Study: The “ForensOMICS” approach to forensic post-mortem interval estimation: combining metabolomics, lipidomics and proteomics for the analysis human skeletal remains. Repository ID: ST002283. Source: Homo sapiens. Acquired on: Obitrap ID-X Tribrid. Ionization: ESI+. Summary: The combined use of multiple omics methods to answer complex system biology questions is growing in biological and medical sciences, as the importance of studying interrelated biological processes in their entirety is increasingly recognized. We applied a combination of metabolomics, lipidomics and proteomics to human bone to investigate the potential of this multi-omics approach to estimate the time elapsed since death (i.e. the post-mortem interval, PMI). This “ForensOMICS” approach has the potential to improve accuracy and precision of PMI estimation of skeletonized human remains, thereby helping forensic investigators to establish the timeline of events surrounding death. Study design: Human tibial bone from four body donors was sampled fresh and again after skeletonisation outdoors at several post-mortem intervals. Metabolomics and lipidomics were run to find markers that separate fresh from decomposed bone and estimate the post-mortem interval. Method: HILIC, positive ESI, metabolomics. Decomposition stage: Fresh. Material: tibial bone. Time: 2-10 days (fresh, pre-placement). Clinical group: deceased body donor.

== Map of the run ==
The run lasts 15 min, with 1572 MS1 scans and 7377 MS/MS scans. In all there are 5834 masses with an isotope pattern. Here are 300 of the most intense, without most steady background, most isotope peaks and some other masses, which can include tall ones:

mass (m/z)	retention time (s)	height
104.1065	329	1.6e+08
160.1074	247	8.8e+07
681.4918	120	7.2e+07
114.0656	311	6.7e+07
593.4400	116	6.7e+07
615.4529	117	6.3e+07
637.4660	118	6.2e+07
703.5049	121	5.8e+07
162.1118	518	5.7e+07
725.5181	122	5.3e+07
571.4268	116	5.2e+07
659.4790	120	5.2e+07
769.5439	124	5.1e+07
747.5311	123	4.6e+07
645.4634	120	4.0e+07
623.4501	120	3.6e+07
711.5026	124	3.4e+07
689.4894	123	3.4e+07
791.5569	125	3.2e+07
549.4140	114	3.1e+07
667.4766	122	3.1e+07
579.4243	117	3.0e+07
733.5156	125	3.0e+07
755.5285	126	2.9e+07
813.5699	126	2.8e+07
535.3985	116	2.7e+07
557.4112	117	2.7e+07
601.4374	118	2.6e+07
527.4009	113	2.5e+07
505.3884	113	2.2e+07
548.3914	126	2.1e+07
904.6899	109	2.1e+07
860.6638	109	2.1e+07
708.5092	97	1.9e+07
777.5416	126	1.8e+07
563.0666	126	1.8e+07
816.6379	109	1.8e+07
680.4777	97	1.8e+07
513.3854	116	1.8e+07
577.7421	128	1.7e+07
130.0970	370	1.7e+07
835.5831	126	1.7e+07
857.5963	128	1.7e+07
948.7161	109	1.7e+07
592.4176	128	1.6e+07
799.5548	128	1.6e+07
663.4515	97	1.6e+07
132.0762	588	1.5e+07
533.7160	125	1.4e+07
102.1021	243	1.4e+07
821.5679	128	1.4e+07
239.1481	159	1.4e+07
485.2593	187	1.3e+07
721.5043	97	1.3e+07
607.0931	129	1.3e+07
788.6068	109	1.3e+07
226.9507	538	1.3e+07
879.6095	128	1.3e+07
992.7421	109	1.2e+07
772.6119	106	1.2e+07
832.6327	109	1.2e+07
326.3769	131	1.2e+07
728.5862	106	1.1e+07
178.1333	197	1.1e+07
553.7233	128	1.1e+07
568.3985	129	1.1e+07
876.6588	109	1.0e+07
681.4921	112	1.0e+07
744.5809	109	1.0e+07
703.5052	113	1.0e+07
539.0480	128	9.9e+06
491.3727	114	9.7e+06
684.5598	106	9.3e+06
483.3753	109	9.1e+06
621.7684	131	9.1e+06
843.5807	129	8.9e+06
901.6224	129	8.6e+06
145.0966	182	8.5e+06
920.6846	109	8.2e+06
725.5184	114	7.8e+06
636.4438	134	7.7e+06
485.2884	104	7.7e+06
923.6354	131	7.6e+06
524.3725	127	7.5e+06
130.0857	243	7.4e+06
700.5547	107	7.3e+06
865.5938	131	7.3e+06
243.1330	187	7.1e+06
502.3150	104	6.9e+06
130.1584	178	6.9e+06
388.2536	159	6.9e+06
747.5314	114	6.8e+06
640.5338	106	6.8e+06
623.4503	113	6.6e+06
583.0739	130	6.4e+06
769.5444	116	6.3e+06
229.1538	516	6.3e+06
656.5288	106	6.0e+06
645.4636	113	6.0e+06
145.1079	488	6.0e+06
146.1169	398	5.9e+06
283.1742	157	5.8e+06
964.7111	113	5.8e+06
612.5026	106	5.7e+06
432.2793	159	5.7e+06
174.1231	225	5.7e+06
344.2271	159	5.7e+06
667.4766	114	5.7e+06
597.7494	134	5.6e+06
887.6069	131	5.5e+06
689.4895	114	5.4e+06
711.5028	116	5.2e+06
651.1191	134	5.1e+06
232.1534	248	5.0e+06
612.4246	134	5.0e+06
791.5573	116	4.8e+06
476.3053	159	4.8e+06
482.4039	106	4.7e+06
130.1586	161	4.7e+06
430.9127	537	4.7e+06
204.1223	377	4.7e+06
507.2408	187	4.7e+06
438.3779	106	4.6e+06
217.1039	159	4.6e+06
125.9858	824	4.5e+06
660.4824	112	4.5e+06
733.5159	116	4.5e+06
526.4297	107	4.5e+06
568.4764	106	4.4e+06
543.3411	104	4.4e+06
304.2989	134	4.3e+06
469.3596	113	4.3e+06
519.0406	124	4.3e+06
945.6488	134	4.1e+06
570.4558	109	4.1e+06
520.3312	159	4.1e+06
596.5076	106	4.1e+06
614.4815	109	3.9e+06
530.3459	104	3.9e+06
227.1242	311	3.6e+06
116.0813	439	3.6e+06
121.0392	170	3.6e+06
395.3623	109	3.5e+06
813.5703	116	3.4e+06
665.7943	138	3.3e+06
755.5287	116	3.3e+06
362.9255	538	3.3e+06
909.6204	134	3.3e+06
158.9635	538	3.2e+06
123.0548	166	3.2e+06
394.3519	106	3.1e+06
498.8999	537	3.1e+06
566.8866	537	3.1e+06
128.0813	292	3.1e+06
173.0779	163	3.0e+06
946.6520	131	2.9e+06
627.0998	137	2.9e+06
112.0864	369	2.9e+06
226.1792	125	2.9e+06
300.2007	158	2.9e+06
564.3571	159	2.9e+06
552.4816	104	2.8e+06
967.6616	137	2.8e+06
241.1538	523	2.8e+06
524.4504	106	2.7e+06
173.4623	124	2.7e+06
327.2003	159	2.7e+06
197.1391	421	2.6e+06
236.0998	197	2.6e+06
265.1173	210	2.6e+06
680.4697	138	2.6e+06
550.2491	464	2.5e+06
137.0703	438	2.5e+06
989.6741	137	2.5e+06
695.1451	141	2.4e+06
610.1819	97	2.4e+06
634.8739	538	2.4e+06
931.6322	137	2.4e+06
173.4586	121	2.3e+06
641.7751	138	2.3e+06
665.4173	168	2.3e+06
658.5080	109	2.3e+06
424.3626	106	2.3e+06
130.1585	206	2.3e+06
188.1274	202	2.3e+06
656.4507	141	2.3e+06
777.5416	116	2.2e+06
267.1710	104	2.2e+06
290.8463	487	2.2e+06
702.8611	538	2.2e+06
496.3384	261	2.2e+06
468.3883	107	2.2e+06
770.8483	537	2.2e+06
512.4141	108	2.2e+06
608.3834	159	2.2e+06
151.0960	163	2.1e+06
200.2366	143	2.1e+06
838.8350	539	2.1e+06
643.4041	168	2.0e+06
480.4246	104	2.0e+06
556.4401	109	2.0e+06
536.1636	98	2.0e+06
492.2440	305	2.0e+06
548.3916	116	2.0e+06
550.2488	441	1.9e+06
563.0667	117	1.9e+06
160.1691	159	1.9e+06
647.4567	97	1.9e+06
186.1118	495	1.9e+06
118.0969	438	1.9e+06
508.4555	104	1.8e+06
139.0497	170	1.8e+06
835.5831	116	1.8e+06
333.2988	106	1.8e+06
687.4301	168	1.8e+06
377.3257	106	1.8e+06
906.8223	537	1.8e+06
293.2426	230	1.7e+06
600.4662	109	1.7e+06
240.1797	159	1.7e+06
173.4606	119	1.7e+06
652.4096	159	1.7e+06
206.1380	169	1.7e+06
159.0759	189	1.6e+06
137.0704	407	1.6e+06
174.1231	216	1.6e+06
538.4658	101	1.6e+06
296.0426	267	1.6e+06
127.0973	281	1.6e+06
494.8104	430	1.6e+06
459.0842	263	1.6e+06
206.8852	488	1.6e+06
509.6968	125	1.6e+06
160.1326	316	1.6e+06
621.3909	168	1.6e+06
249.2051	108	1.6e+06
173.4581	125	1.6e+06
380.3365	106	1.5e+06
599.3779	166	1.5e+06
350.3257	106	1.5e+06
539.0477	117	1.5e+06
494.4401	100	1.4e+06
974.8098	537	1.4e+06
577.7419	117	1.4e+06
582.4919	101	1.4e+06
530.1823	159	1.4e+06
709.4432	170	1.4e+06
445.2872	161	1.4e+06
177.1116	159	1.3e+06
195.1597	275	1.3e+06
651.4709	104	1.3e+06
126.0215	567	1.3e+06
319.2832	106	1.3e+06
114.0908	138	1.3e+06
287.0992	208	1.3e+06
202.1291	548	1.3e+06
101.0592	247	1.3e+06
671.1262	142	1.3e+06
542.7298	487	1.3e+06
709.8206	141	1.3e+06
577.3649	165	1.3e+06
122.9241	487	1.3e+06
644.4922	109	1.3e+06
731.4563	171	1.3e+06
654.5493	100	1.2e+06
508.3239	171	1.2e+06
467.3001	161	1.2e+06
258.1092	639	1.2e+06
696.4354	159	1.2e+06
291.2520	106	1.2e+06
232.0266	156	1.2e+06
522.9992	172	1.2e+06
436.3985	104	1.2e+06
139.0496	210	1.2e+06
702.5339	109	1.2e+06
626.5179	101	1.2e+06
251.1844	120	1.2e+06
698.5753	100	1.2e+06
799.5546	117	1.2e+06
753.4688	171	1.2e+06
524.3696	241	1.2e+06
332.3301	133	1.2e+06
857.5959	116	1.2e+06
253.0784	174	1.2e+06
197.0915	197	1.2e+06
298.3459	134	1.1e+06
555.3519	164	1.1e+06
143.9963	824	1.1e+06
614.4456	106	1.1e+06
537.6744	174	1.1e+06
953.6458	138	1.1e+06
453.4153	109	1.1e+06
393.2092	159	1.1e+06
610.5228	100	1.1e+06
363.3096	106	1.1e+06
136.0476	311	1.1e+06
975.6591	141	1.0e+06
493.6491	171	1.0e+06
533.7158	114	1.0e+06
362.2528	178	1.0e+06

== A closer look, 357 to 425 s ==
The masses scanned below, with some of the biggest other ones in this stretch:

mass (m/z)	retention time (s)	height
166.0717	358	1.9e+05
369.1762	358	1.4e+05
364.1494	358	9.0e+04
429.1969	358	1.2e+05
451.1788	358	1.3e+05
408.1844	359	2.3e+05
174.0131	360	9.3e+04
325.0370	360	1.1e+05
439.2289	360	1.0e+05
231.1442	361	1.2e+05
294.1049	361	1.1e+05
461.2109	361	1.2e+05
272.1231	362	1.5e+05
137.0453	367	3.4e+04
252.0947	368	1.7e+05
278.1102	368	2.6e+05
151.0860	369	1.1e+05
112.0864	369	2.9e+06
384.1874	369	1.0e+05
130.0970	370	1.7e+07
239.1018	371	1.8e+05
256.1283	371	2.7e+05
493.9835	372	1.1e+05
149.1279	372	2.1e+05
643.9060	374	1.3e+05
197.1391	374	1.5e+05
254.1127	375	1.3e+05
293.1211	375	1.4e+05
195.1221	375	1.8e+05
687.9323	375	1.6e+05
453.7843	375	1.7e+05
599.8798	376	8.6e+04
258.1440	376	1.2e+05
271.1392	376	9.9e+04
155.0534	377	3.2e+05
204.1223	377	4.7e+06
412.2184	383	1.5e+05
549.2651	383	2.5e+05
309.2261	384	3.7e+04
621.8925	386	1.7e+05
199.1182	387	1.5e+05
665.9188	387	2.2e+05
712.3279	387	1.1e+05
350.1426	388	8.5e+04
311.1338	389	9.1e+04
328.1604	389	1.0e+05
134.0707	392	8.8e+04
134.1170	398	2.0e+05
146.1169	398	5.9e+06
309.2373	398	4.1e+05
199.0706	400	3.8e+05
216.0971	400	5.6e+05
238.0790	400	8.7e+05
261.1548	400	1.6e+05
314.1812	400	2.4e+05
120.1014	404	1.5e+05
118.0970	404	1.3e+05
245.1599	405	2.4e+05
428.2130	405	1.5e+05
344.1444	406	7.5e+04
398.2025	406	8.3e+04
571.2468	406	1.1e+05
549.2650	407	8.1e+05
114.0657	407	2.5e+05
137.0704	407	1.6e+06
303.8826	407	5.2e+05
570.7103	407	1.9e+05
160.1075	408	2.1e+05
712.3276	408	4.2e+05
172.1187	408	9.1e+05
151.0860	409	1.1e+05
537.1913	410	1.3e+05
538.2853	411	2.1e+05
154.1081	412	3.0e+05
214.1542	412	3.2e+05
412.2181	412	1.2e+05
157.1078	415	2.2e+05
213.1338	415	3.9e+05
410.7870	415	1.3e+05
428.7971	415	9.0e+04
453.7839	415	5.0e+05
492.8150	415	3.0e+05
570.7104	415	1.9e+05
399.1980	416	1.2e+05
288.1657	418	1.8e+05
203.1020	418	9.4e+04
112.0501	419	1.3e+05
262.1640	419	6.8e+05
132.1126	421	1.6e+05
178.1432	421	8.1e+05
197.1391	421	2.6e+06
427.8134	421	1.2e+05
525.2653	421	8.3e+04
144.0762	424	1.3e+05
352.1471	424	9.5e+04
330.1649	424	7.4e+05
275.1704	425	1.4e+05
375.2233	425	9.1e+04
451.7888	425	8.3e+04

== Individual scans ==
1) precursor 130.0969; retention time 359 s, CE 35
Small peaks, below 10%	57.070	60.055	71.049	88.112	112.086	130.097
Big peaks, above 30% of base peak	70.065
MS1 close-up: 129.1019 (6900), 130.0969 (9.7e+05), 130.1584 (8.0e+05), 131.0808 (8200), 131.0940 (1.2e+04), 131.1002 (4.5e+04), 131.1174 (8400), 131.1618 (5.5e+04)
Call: C5H12N3O+; most likely C5H11N3O as [M+H]+. No structure assigned. Estimated probability 0.88.
Assigned peaks: 70.065 C4H8N+ (loss of CH4N2O) | 71.049 C4H7O+ (loss of CH5N3) | 112.086 C5H10N3+ (loss of H2O) | 130.097 C5H12N3O+ (precursor)
Ranked candidates for C5H11N3O [M+H]+: 4-guanidinobutanal, N=C(N)NCCCC=O 0.30 | 2-hydroxypyrrolidine-1-carboximidamide, N=C(N)N1CCCC1O 0.15 | other 0.55

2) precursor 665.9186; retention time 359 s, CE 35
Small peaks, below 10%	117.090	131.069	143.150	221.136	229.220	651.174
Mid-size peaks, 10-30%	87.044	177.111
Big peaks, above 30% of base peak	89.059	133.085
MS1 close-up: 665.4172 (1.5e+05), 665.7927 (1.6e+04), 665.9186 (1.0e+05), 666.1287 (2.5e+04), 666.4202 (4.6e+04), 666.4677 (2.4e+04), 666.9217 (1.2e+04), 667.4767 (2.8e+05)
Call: Unassigned. The spectrum may be mixed.

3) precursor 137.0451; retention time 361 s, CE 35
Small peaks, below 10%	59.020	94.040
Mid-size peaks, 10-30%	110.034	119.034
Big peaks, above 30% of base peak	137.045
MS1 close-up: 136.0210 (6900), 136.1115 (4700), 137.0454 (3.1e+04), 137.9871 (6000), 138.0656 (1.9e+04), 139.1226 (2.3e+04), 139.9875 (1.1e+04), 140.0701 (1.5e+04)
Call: C5H5N4O+; most likely C5H4N4O as [M+H]+. No structure assigned. Estimated probability 0.90.
Assigned peaks: 94.040 C4H4N3+ (loss of HNCO) | 110.034 C4H4N3O+ (loss of HCN) | 119.034 C5H3N4+ (loss of H2O) | 137.045 C5H5N4O+ (precursor)
Ranked candidates for C5H4N4O [M+H]+: Hypoxanthine, Oc1ncnc2nc[nH]c12 0.36 | Allopurinol, Oc1ncnc2n[nH]cc12 0.07 | 2-Hydroxypurine, O=c1ncc2[nH]cnc2[nH]1 0.06 | other 0.51

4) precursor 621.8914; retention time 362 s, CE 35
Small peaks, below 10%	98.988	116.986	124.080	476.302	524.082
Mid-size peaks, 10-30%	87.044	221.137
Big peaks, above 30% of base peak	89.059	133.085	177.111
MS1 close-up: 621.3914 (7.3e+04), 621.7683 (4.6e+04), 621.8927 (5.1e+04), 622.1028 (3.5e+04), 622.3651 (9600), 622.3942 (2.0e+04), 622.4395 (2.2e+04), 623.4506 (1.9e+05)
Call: Unknown. The spectrum may be mixed.

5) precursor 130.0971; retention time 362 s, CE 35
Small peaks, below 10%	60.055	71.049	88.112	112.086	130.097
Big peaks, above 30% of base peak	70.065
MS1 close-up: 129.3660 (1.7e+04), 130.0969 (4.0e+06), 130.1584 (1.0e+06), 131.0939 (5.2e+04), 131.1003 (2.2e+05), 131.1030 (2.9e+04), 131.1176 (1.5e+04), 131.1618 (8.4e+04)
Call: C5H12N3O+; most likely C5H11N3O as [M+H]+. No structure assigned. Estimated probability 0.88.
Assigned peaks: 70.065 C4H8N+ (loss of CH4N2O) | 71.049 C4H7O+ (loss of CH5N3) | 112.086 C5H10N3+ (loss of H2O) | 130.097 C5H12N3O+ (precursor)
Ranked candidates for C5H11N3O [M+H]+: 4-guanidinobutanal, N=C(N)NCCCC=O 0.30 | 2-hydroxypyrrolidine-1-carboximidamide, N=C(N)N1CCCC1O 0.15 | other 0.55

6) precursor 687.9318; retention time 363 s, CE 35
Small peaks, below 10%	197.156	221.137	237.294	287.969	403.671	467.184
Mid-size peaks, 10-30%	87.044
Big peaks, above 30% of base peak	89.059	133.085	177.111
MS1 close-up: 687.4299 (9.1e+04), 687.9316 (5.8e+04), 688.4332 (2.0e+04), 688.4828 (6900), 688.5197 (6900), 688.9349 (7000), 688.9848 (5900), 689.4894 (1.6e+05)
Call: No annotation. The spectrum may be mixed.

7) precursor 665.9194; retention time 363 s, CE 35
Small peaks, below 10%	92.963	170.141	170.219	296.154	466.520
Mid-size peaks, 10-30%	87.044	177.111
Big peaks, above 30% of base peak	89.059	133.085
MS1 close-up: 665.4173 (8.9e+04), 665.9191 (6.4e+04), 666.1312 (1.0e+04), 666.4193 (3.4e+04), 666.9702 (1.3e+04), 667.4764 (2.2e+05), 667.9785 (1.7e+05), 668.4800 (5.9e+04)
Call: Unknown. The spectrum may be mixed.

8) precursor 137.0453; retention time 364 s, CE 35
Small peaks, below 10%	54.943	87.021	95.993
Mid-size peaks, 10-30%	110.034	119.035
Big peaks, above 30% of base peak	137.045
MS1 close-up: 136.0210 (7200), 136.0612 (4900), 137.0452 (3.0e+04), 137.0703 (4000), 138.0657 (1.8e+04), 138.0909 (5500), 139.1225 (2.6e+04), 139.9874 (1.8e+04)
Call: C5H5N4O+; most likely C5H4N4O as [M+H]+. No structure assigned. Estimated probability 0.85.
Assigned peaks: 110.034 C4H4N3O+ (loss of HCN) | 119.035 C5H3N4+ (loss of H2O) | 137.045 C5H5N4O+ (precursor)
Ranked candidates for C5H4N4O [M+H]+: Allopurinol, Oc1ncnc2n[nH]cc12 0.48 | Hypoxanthine, Oc1ncnc2nc[nH]c12 0.30 | other 0.22

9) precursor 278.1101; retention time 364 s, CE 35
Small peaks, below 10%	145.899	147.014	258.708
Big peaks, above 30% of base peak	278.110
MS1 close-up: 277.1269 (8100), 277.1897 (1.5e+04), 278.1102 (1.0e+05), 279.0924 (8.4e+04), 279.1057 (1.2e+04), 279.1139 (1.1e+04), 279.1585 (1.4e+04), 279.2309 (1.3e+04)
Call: The ion is C11H17N3NaO4+. Another ion of the same compound would help confirm this.

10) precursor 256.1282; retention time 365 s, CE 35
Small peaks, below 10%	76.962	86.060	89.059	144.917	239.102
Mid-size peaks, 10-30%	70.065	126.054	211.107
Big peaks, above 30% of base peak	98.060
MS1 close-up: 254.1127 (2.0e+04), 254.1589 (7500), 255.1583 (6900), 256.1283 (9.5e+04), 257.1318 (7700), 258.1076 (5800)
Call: C11H18N3O4+; most likely C11H17N3O4 as [M+H]+. No structure assigned. Estimated probability 0.99. Likely class: Carboxylic acids and derivatives.
Assigned peaks: 70.065 C4H8N+ (loss of C7H10N2O4) | 86.060 C4H8NO+ (loss of C7H10N2O3) | 89.059 C4H9O2+ (loss of C7H9N3O2) | 98.060 C5H8NO+ (loss of C6H10N2O3) | 126.054 C6H8NO2+ (loss of C5H10N2O2) | 211.107 C10H15N2O3+ (loss of CH3NO) | 239.102 C11H15N2O4+ (loss of NH3)
Ranked candidates for C11H17N3O4 [M+H]+: NC(=O)C1COCCN1C(=O)CN1CCCC1=O (in silico) 0.05 | NC(=O)C1CC(O)CN1C(=O)C1CCCN1C=O (in silico) 0.05 | other 0.90

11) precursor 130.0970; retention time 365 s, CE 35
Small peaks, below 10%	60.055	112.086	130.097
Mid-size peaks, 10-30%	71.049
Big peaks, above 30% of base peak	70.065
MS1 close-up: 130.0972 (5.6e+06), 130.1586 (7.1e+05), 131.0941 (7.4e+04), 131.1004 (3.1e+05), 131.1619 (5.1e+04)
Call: C5H12N3O+; most likely C5H11N3O as [M+H]+. No structure assigned. Estimated probability 0.88.
Assigned peaks: 70.065 C4H8N+ (loss of CH4N2O) | 71.049 C4H7O+ (loss of CH5N3) | 112.086 C5H10N3+ (loss of H2O) | 130.097 C5H12N3O+ (precursor)
Ranked candidates for C5H11N3O [M+H]+: 4-guanidinobutanal, N=C(N)NCCCC=O 0.30 | 2-hydroxypyrrolidine-1-carboximidamide, N=C(N)N1CCCC1O 0.15 | other 0.55

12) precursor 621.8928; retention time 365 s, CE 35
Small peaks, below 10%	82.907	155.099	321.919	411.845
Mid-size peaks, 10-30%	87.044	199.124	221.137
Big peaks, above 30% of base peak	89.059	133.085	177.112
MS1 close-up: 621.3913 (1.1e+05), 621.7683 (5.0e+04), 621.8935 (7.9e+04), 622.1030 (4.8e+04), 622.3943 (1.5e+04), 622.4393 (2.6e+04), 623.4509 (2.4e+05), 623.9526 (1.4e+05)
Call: No confident match or formula. The spectrum may be mixed.

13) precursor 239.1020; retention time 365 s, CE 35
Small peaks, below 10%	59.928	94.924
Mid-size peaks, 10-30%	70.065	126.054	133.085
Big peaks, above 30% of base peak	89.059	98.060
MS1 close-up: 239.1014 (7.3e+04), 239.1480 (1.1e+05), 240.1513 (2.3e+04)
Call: Elutes with scan 10, and together they fit one molecule, C11H17N3O4, as [M+H]+ there and [M+H-NH3]+ here. So this ion is probably C11H15N2O4+.
Assigned peaks: 70.065 C4H8N+ (loss of C7H7NO4) | 89.059 C4H9O2+ (loss of C7H6N2O2) | 98.060 C5H8NO+ (loss of C6H7NO3) | 126.054 C6H8NO2+ (loss of C5H7NO2)
Ranked candidates for C11H14N2O4 [M+H]+: 2-[[2-(2-oxopyrrolidin-1-yl)acetyl]amino]pent-4-ynoic acid, C#CCC(NC(=O)CN1CCCC1=O)C(=O)O 0.37 | C#CCN(CC(=O)O)C(=O)CN1CCCC1=O 0.13 | Dietziamide C, CC1NC(=O)C(CC2=C(O)C(C)NC2=O)=C1O 0.03 | other 0.47

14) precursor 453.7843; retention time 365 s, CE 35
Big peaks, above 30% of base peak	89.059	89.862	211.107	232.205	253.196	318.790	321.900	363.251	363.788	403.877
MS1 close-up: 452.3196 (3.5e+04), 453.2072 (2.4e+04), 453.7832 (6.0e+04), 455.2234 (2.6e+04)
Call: Likely inorganic or metal-containing ion. This scan alone may not settle the call. Estimated probability 0.78.

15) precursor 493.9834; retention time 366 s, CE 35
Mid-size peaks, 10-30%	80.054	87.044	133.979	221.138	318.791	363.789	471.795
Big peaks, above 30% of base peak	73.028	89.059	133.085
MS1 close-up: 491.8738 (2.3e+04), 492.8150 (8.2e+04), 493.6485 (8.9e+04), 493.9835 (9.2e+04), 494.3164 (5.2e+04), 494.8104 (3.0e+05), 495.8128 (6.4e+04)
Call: Unassigned. The spectrum may be mixed.

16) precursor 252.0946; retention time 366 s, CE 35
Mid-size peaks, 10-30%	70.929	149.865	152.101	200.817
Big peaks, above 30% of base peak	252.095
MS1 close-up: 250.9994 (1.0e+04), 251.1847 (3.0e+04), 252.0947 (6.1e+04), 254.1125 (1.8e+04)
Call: The ion is C9H15N3NaO4+. Another ion of the same compound would help confirm this.

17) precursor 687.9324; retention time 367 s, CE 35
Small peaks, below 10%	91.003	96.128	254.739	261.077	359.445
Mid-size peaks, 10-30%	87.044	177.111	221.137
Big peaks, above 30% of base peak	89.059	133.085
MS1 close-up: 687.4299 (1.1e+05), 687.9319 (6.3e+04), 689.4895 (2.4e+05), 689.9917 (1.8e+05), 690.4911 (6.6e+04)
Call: No annotation. The spectrum may be mixed.

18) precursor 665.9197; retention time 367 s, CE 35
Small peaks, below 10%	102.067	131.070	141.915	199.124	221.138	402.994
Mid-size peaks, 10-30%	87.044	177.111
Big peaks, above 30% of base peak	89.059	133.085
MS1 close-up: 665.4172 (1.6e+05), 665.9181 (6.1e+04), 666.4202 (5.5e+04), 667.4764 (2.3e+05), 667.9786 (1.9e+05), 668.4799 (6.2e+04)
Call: Unassigned. The spectrum may be mixed.

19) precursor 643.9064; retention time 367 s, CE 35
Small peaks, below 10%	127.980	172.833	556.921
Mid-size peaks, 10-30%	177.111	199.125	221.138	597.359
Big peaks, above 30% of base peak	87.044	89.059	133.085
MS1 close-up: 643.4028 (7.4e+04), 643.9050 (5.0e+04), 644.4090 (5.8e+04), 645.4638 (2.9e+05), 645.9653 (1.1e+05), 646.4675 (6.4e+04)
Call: No annotation. The spectrum may be mixed.

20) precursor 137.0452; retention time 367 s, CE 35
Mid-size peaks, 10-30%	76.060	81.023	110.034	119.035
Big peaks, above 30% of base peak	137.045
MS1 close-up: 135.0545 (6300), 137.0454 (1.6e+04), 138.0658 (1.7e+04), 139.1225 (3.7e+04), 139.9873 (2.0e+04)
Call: Likely Allopurinol, Oc1ncnc2n[nH]cc12 or a close isomer (C5H4N4O, [M+H]+). Estimated probability 0.80. Likely class: Pyrazolopyrimidines.
Assigned peaks: 110.034 C4H4N3O+ (loss of HCN) | 119.035 C5H3N4+ (loss of H2O) | 137.045 C5H5N4O+ (precursor)
Ranked candidates for C5H4N4O [M+H]+: Allopurinol, Oc1ncnc2n[nH]cc12 0.48 | Hypoxanthine, Oc1ncnc2nc[nH]c12 0.16 | other 0.36

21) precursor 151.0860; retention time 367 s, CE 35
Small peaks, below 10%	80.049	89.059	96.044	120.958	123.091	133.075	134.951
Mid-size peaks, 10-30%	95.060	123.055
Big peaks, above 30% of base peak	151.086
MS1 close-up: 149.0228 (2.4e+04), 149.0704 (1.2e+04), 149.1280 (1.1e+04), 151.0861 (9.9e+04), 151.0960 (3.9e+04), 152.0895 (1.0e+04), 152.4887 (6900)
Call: The ion is C8H11N2O+. Estimated probability 1.00.
Assigned peaks: 80.049 C5H6N+ (loss of C3H5NO) | 95.060 C5H7N2+ (loss of C3H4O) | 96.044 C5H6NO+ (loss of C3H5N) | 123.055 C6H7N2O+ (loss of C2H4) | 123.091 C7H11N2+ (loss of CO) | 133.075 C8H9N2+ (loss of H2O) | 151.086 C8H11N2O+ (precursor)

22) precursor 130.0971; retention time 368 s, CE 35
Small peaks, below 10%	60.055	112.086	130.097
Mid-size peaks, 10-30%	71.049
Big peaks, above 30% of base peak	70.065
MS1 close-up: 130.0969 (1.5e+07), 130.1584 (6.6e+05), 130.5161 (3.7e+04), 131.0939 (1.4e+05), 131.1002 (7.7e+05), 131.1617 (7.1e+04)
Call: C5H12N3O+; most likely C5H11N3O as [M+H]+. No structure assigned. Estimated probability 0.88.
Assigned peaks: 70.065 C4H8N+ (loss of CH4N2O) | 71.049 C4H7O+ (loss of CH5N3) | 112.086 C5H10N3+ (loss of H2O) | 130.097 C5H12N3O+ (precursor)
Ranked candidates for C5H11N3O [M+H]+: 4-guanidinobutanal, N=C(N)NCCCC=O 0.30 | 2-hydroxypyrrolidine-1-carboximidamide, N=C(N)N1CCCC1O 0.15 | other 0.55

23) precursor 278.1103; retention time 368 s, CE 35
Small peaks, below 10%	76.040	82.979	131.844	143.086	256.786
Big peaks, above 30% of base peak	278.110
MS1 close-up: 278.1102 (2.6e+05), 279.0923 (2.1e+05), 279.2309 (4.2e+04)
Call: Elutes with scan 10, and together they fit one molecule, C11H17N3O4, as [M+H]+ there and [M+Na]+ here. That would make the ion C11H17N3NaO4+.

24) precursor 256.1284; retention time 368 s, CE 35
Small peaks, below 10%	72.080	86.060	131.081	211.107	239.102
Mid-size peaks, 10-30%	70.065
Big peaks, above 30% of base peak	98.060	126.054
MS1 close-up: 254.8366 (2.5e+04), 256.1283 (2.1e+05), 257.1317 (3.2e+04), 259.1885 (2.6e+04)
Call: C11H18N3O4+; most likely C11H17N3O4 as [M+H]+. No structure assigned. Estimated probability 0.99. Likely class: Carboxylic acids and derivatives.
Assigned peaks: 70.065 C4H8N+ (loss of C7H10N2O4) | 86.060 C4H8NO+ (loss of C7H10N2O3) | 98.060 C5H8NO+ (loss of C6H10N2O3) | 126.054 C6H8NO2+ (loss of C5H10N2O2) | 211.107 C10H15N2O3+ (loss of CH3NO) | 239.102 C11H15N2O4+ (loss of NH3)
Ranked candidates for C11H17N3O4 [M+H]+: NC(=O)C1COCCN1C(=O)CN1CCCC1=O (in silico) 0.05 | NC(=O)C1CC(O)CN1C(=O)C1CCCN1C=O (in silico) 0.05 | other 0.90

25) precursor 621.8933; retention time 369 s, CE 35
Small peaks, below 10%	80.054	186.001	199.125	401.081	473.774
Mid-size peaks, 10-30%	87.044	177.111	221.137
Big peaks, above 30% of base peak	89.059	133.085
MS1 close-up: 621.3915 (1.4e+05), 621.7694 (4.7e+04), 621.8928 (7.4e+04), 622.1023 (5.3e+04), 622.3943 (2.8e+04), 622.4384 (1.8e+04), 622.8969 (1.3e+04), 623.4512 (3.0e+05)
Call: Unknown. The spectrum may be mixed.

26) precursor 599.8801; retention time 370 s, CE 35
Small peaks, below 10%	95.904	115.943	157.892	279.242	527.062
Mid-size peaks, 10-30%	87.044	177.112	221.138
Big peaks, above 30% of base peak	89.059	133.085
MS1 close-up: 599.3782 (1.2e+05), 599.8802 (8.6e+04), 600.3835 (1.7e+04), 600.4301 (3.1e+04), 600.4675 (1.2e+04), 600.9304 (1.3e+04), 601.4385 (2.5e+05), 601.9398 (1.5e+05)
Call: No annotation. The spectrum may be mixed.

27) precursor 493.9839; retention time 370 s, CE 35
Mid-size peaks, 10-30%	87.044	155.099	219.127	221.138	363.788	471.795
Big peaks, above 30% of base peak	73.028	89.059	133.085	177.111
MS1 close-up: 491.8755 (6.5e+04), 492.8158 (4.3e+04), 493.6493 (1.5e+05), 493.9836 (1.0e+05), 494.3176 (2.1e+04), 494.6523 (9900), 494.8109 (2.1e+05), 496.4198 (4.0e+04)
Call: No confident match or formula. The spectrum may be mixed.

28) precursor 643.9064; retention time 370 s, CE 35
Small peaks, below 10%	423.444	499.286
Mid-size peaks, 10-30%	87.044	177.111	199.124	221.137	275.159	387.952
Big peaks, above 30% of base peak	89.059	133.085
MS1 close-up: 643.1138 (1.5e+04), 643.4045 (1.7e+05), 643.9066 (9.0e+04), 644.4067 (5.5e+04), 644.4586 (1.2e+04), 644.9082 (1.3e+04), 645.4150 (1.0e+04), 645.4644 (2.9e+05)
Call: Unknown. The spectrum may be mixed.

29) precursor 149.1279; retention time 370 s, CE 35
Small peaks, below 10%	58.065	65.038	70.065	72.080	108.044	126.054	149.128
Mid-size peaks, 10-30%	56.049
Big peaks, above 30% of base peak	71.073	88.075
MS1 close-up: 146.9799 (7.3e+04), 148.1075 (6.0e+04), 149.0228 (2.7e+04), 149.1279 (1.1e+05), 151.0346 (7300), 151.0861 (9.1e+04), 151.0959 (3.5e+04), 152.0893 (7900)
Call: C6H17N2O2+; most likely C6H16N2O2 as [M+H]+. No structure assigned. Estimated probability 0.89.
Assigned peaks: 56.049 C3H6N+ | 58.065 C3H8N+ (loss of C3H9NO2) | 65.038 C5H5+ | 72.080 C4H10N+ (loss of C2H7NO2) | 88.075 C4H10NO+ (loss of C2H7NO) | 149.128 C6H17N2O2+ (precursor)
Ranked candidates for C6H16N2O2 [M+H]+: N,N,N',N'-tetramethylethane-1,2-diamine oxide, C[N+](C)([O-])CC[N+](C)(C)[O-] (in silico) 0.19 | N'-ethyl-N-methylpropane-1,3-diamine oxide, CC[NH+]([O-])CCC[NH+](C)[O-] 0.08 | N-ethyl-N-[2-[ethyl(hydroxy)amino]ethyl]hydroxylamine, CCN(O)CCN(O)CC 0.07 | other 0.66

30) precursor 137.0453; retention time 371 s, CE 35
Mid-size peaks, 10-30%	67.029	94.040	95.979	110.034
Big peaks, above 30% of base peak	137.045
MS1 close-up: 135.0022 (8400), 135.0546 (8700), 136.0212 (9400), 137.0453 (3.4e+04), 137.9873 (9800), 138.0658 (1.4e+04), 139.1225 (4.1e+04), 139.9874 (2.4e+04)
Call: Tentatively Allopurinol, Oc1ncnc2n[nH]cc12 or a related isomer (C5H4N4O, [M+H]+). Estimated probability 0.52. Likely class: Pyrazolopyrimidines.
Assigned peaks: 67.029 C3H3N2+ (loss of C2H2N2O) | 94.040 C4H4N3+ (loss of HNCO) | 110.034 C4H4N3O+ (loss of HCN) | 137.045 C5H5N4O+ (precursor)
Ranked candidates for C5H4N4O [M+H]+: Allopurinol, Oc1ncnc2n[nH]cc12 0.41 | 4-hydroxypyrazolo[4,3-d]pyrimidine, On1cncc2nncc1-2 0.04 | Hypoxanthine, Oc1ncnc2nc[nH]c12 0.04 | other 0.51

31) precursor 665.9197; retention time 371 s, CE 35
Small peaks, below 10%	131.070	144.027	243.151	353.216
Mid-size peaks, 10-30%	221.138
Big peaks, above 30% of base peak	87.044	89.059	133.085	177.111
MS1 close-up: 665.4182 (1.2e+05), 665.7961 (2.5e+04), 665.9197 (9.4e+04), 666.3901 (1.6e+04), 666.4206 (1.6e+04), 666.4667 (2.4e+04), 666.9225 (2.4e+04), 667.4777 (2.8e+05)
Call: Not annotated. The spectrum may be mixed.

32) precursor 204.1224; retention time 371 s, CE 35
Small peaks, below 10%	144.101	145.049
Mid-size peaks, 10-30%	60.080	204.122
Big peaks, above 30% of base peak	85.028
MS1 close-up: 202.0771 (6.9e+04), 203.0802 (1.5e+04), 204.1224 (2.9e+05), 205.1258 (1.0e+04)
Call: The ion is C9H18NO4+. Estimated probability 1.00. Likely class: Carboxylic acids and derivatives.
Assigned peaks: 60.080 C3H10N+ (loss of C6H8O4) | 85.028 C4H5O2+ (loss of C5H13NO2) | 145.049 C6H9O4+ (loss of C3H9N) | 204.122 C9H18NO4+ (precursor)

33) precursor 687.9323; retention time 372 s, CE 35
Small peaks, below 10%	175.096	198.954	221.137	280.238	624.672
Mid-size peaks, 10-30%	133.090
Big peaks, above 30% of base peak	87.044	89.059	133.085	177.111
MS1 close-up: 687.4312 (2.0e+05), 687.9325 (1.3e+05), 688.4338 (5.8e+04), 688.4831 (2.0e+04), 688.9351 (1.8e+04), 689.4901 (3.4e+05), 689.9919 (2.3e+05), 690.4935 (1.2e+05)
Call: Unknown. The spectrum may be mixed.

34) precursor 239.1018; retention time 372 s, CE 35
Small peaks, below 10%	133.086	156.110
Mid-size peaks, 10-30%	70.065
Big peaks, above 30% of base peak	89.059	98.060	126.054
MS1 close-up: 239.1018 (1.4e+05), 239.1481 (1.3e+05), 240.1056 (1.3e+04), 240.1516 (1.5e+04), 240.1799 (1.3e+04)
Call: Appears at about the same time as scan 10, and together they fit one molecule, C11H17N3O4, as [M+H]+ there and [M+H-NH3]+ here. That would make the ion C11H15N2O4+.
Assigned peaks: 70.065 C4H8N+ (loss of C7H7NO4) | 89.059 C4H9O2+ (loss of C7H6N2O2) | 98.060 C5H8NO+ (loss of C6H7NO3) | 126.054 C6H8NO2+ (loss of C5H7NO2)
Ranked candidates for C11H14N2O4 [M+H]+: 2-[[2-(2-oxopyrrolidin-1-yl)acetyl]amino]pent-4-ynoic acid, C#CCC(NC(=O)CN1CCCC1=O)C(=O)O 0.37 | C#CCN(CC(=O)O)C(=O)CN1CCCC1=O 0.13 | Dietziamide C, CC1NC(=O)C(CC2=C(O)C(C)NC2=O)=C1O 0.03 | other 0.47

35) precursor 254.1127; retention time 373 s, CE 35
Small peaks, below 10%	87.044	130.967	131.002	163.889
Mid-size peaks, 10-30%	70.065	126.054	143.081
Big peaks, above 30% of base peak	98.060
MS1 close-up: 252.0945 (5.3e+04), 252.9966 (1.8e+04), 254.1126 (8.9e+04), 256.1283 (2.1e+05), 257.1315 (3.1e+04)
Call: Tentatively O=C1CCC(NC(=O)CN2CCCC2=O)C(=O)N1 or a related isomer (C11H15N3O4, [M+H]+). Estimated probability 0.54. Likely class: Carboxylic acids and derivatives.
Assigned peaks: 70.065 C4H8N+ (loss of C7H8N2O4) | 87.044 C4H7O2+ (loss of C7H9N3O2) | 98.060 C5H8NO+ (loss of C6H8N2O3) | 126.054 C6H8NO2+ (loss of C5H8N2O2) | 143.081 C6H11N2O2+ (loss of C5H5NO2)

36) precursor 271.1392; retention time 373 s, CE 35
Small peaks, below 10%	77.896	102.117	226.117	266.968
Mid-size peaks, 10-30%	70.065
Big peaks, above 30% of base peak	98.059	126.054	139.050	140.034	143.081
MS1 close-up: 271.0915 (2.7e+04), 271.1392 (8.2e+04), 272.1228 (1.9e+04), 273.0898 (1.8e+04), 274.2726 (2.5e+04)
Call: C11H19N4O4+; most likely C11H18N4O4 as [M+H]+. No structure assigned. Estimated probability 0.80. Likely class: Carboxylic acids and derivatives.
Assigned peaks: 70.065 C4H8N+ | 98.059 C5H8NO+ (loss of C6H11N3O3) | 126.054 C6H8NO2+ (loss of C5H11N3O2) | 139.050 C6H7N2O2+ (loss of C5H12N2O2) | 140.034 C6H6NO3+ (loss of C5H13N3O) | 143.081 C6H11N2O2+ (loss of C5H8N2O2) | 226.117 C10H16N3O3+ (loss of CH3NO)

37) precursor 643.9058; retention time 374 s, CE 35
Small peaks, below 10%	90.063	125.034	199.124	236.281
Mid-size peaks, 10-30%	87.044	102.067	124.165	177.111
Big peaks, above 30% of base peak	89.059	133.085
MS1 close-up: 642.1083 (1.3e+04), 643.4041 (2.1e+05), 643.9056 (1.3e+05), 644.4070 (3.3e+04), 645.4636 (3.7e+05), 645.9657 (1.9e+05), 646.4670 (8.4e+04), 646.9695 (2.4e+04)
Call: No annotation. The spectrum may be mixed.

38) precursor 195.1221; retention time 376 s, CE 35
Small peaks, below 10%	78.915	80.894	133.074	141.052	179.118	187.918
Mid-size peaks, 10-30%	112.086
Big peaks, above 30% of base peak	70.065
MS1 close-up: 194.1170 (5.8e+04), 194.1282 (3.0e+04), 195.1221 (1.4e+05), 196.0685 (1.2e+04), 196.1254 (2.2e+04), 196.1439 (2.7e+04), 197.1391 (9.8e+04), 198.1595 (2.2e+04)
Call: Not annotated.

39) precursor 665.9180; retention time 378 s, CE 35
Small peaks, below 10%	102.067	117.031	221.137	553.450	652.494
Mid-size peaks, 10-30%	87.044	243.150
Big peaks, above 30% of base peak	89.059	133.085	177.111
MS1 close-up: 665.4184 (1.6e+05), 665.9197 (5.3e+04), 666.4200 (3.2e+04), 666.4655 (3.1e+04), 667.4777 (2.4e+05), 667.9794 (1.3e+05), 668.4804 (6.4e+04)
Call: No annotation. The spectrum may be mixed.

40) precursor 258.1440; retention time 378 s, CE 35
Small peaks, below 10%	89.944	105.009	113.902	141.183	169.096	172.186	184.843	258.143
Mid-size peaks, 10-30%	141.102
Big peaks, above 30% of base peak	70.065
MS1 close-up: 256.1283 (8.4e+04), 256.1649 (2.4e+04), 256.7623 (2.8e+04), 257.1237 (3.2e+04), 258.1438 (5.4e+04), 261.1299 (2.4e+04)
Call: C11H20N3O4+; most likely C11H19N3O4 as [M+H]+. No structure assigned. Estimated probability 0.98. Likely class: Carboxylic acids and derivatives.
Assigned peaks: 70.065 C4H8N+ (loss of C7H12N2O4) | 141.102 C7H13N2O+ (loss of C4H7NO3) | 169.096 C8H13N2O2+ (loss of C3H7NO2) | 258.143 C11H20N3O4+ (precursor)
Ranked candidates for C11H19N3O4 [M+H]+: Pro-Ala-Ala, CC(NC(=O)C(C)NC(=O)C1CCCN1)C(=O)O 0.46 | other 0.54

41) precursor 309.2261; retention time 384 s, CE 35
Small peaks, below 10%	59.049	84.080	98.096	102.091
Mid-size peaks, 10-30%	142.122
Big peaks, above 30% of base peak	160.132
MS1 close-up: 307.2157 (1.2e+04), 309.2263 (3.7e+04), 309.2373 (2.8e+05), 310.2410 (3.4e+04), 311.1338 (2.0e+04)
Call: Unassigned. The spectrum may be mixed.

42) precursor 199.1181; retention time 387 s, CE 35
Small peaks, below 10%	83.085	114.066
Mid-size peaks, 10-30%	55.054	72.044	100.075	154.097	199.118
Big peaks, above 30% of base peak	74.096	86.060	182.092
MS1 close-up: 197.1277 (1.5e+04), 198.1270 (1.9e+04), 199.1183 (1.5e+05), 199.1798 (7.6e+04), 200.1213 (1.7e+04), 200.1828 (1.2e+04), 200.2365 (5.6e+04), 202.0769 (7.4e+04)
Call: The ion is C8H15N4O2+. Estimated probability 0.95.
Assigned peaks: 55.054 C4H7+ (loss of C4H8N4O2) | 72.044 C3H6NO+ (loss of C5H9N3O) | 74.096 C4H12N+ (loss of C4H3N3O2) | 83.085 C6H11+ (loss of C2H4N4O2) | 86.060 C4H8NO+ (loss of C4H7N3O) | 100.075 C5H10NO+ (loss of C3H5N3O) | 114.066 C4H8N3O+ (loss of C4H7NO) | 154.097 C7H12N3O+ (loss of CH3NO) | 182.092 C8H12N3O2+ (loss of NH3) | 199.118 C8H15N4O2+ (precursor)

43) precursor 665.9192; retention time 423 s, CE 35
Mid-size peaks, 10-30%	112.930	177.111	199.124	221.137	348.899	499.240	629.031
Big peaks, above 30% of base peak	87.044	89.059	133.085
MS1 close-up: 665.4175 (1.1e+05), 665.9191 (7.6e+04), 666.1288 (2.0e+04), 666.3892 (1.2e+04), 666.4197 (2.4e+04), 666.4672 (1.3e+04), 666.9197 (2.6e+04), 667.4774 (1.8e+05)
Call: No annotation. The spectrum may be mixed.

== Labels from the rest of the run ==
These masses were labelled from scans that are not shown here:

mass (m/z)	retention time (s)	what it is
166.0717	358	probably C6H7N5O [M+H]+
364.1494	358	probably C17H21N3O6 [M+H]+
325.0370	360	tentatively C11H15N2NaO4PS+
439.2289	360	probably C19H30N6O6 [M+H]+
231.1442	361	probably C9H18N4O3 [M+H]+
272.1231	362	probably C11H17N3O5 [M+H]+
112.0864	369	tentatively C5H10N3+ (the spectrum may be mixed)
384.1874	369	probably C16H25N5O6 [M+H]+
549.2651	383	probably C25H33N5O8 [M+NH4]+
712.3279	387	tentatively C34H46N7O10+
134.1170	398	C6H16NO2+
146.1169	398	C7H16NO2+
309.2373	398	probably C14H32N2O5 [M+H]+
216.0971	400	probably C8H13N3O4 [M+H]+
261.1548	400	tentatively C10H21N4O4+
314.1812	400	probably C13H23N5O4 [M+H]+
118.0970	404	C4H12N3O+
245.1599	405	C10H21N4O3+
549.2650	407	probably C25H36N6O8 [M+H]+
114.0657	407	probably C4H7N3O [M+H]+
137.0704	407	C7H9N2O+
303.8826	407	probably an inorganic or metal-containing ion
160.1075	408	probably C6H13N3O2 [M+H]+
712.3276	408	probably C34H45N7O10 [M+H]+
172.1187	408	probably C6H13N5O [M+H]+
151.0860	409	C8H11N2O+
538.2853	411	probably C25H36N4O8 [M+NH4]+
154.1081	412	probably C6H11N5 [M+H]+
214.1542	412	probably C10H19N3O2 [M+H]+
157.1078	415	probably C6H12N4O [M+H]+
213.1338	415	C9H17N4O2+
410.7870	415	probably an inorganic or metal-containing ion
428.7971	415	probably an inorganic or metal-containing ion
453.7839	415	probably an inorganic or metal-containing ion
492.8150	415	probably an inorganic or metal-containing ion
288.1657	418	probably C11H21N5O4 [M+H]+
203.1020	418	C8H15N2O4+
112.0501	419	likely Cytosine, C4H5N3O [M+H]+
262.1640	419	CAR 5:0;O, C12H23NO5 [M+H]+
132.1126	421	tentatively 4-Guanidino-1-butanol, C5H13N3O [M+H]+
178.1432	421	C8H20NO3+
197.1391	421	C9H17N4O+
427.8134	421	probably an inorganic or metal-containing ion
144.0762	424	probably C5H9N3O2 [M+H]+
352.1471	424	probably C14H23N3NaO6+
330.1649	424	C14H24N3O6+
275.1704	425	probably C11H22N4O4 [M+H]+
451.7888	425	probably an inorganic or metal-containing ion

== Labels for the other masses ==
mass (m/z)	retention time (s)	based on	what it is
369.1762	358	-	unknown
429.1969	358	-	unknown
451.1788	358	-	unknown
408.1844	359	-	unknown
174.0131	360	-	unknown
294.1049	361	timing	probably [M+Na]+ of the molecule that gives 272.1231 (C11H17N3O5)
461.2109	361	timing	probably [M+Na]+ of the molecule that gives 439.2289 (C19H30N6O6)
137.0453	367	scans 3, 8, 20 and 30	likely Allopurinol or an isomer, C5H4N4O [M+H]+
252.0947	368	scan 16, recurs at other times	probably C9H15N3NaO4+ (perhaps background, or a peak's tail)
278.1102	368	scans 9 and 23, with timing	probably [M+Na]+ of the molecule that gives 256.1283 (C11H17N3O4)
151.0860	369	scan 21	C8H11N2O+
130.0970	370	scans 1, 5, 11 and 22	probably C5H11N3O [M+H]+
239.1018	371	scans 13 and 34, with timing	probably [M+H-NH3]+ of the molecule that gives 256.1283 (C11H17N3O4)
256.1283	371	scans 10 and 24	probably C11H17N3O4 [M+H]+
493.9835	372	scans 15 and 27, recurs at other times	unknown (perhaps background, or a peak's tail)
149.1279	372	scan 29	probably C6H16N2O2 [M+H]+
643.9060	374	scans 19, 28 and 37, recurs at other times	unknown (perhaps background, or a peak's tail)
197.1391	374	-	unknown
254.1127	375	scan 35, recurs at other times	tentatively O=C1CCC(NC(=O)CN2CCCC2=O)C(=O)N1 or an isomer, C11H15N3O4 [M+H]+ (perhaps background, or a peak's tail)
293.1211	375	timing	probably [M+Na]+ of the molecule that gives 271.1392 (C11H18N4O4)
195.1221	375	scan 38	unknown
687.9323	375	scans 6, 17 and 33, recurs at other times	unknown (perhaps background, or a peak's tail)
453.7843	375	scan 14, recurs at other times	probably an inorganic or metal-containing ion (perhaps background, or a peak's tail)
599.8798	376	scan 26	unknown
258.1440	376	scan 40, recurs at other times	probably C11H19N3O4 [M+H]+ (perhaps background, or a peak's tail)
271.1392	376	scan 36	probably C11H18N4O4 [M+H]+
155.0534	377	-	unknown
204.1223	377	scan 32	C9H18NO4+
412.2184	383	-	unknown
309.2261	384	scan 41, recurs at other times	unknown (perhaps background, or a peak's tail)
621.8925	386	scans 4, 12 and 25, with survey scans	probably an isotope peak of 621.3910
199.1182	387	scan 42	C8H15N4O2+
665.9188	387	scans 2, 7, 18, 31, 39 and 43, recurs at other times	unknown (perhaps background, or a peak's tail)
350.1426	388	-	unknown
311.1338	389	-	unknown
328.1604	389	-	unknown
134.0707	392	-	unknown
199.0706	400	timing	probably [M+H-NH3]+ of the molecule that gives 216.0971 (C8H13N3O4)
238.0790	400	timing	probably [M+Na]+ of the molecule that gives 216.0971 (C8H13N3O4)
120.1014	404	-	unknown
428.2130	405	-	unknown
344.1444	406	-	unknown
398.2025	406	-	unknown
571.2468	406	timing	probably [M+Na]+ of the molecule that gives 549.2650 (C25H36N6O8)
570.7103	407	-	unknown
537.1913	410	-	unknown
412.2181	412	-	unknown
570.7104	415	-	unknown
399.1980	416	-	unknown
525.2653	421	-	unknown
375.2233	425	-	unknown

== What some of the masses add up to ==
- At 360 s, 2 masses probably come from one molecule, C19H30N6O6: 439.2289 [M+H]+ and 461.2109 [M+Na]+.
- At 362 s, 2 masses probably come from one molecule, C11H17N3O5: 272.1231 [M+H]+ and 294.1049 [M+Na]+.
- At 371 s, 3 masses probably come from one molecule, C11H17N3O4: 256.1283 [M+H]+, 278.1102 [M+Na]+ and 239.1018 [M+H-NH3]+.
- At 376 s, 2 masses probably come from one molecule, C11H18N4O4: 271.1392 [M+H]+ and 293.1211 [M+Na]+.
- At 400 s, 3 masses probably come from one molecule, C8H13N3O4: 216.0971 [M+H]+, 238.0790 [M+Na]+ and 199.0706 [M+H-NH3]+.
- At 407 s, 2 masses probably come from one molecule, C25H36N6O8: 549.2650 [M+H]+ and 571.2468 [M+Na]+.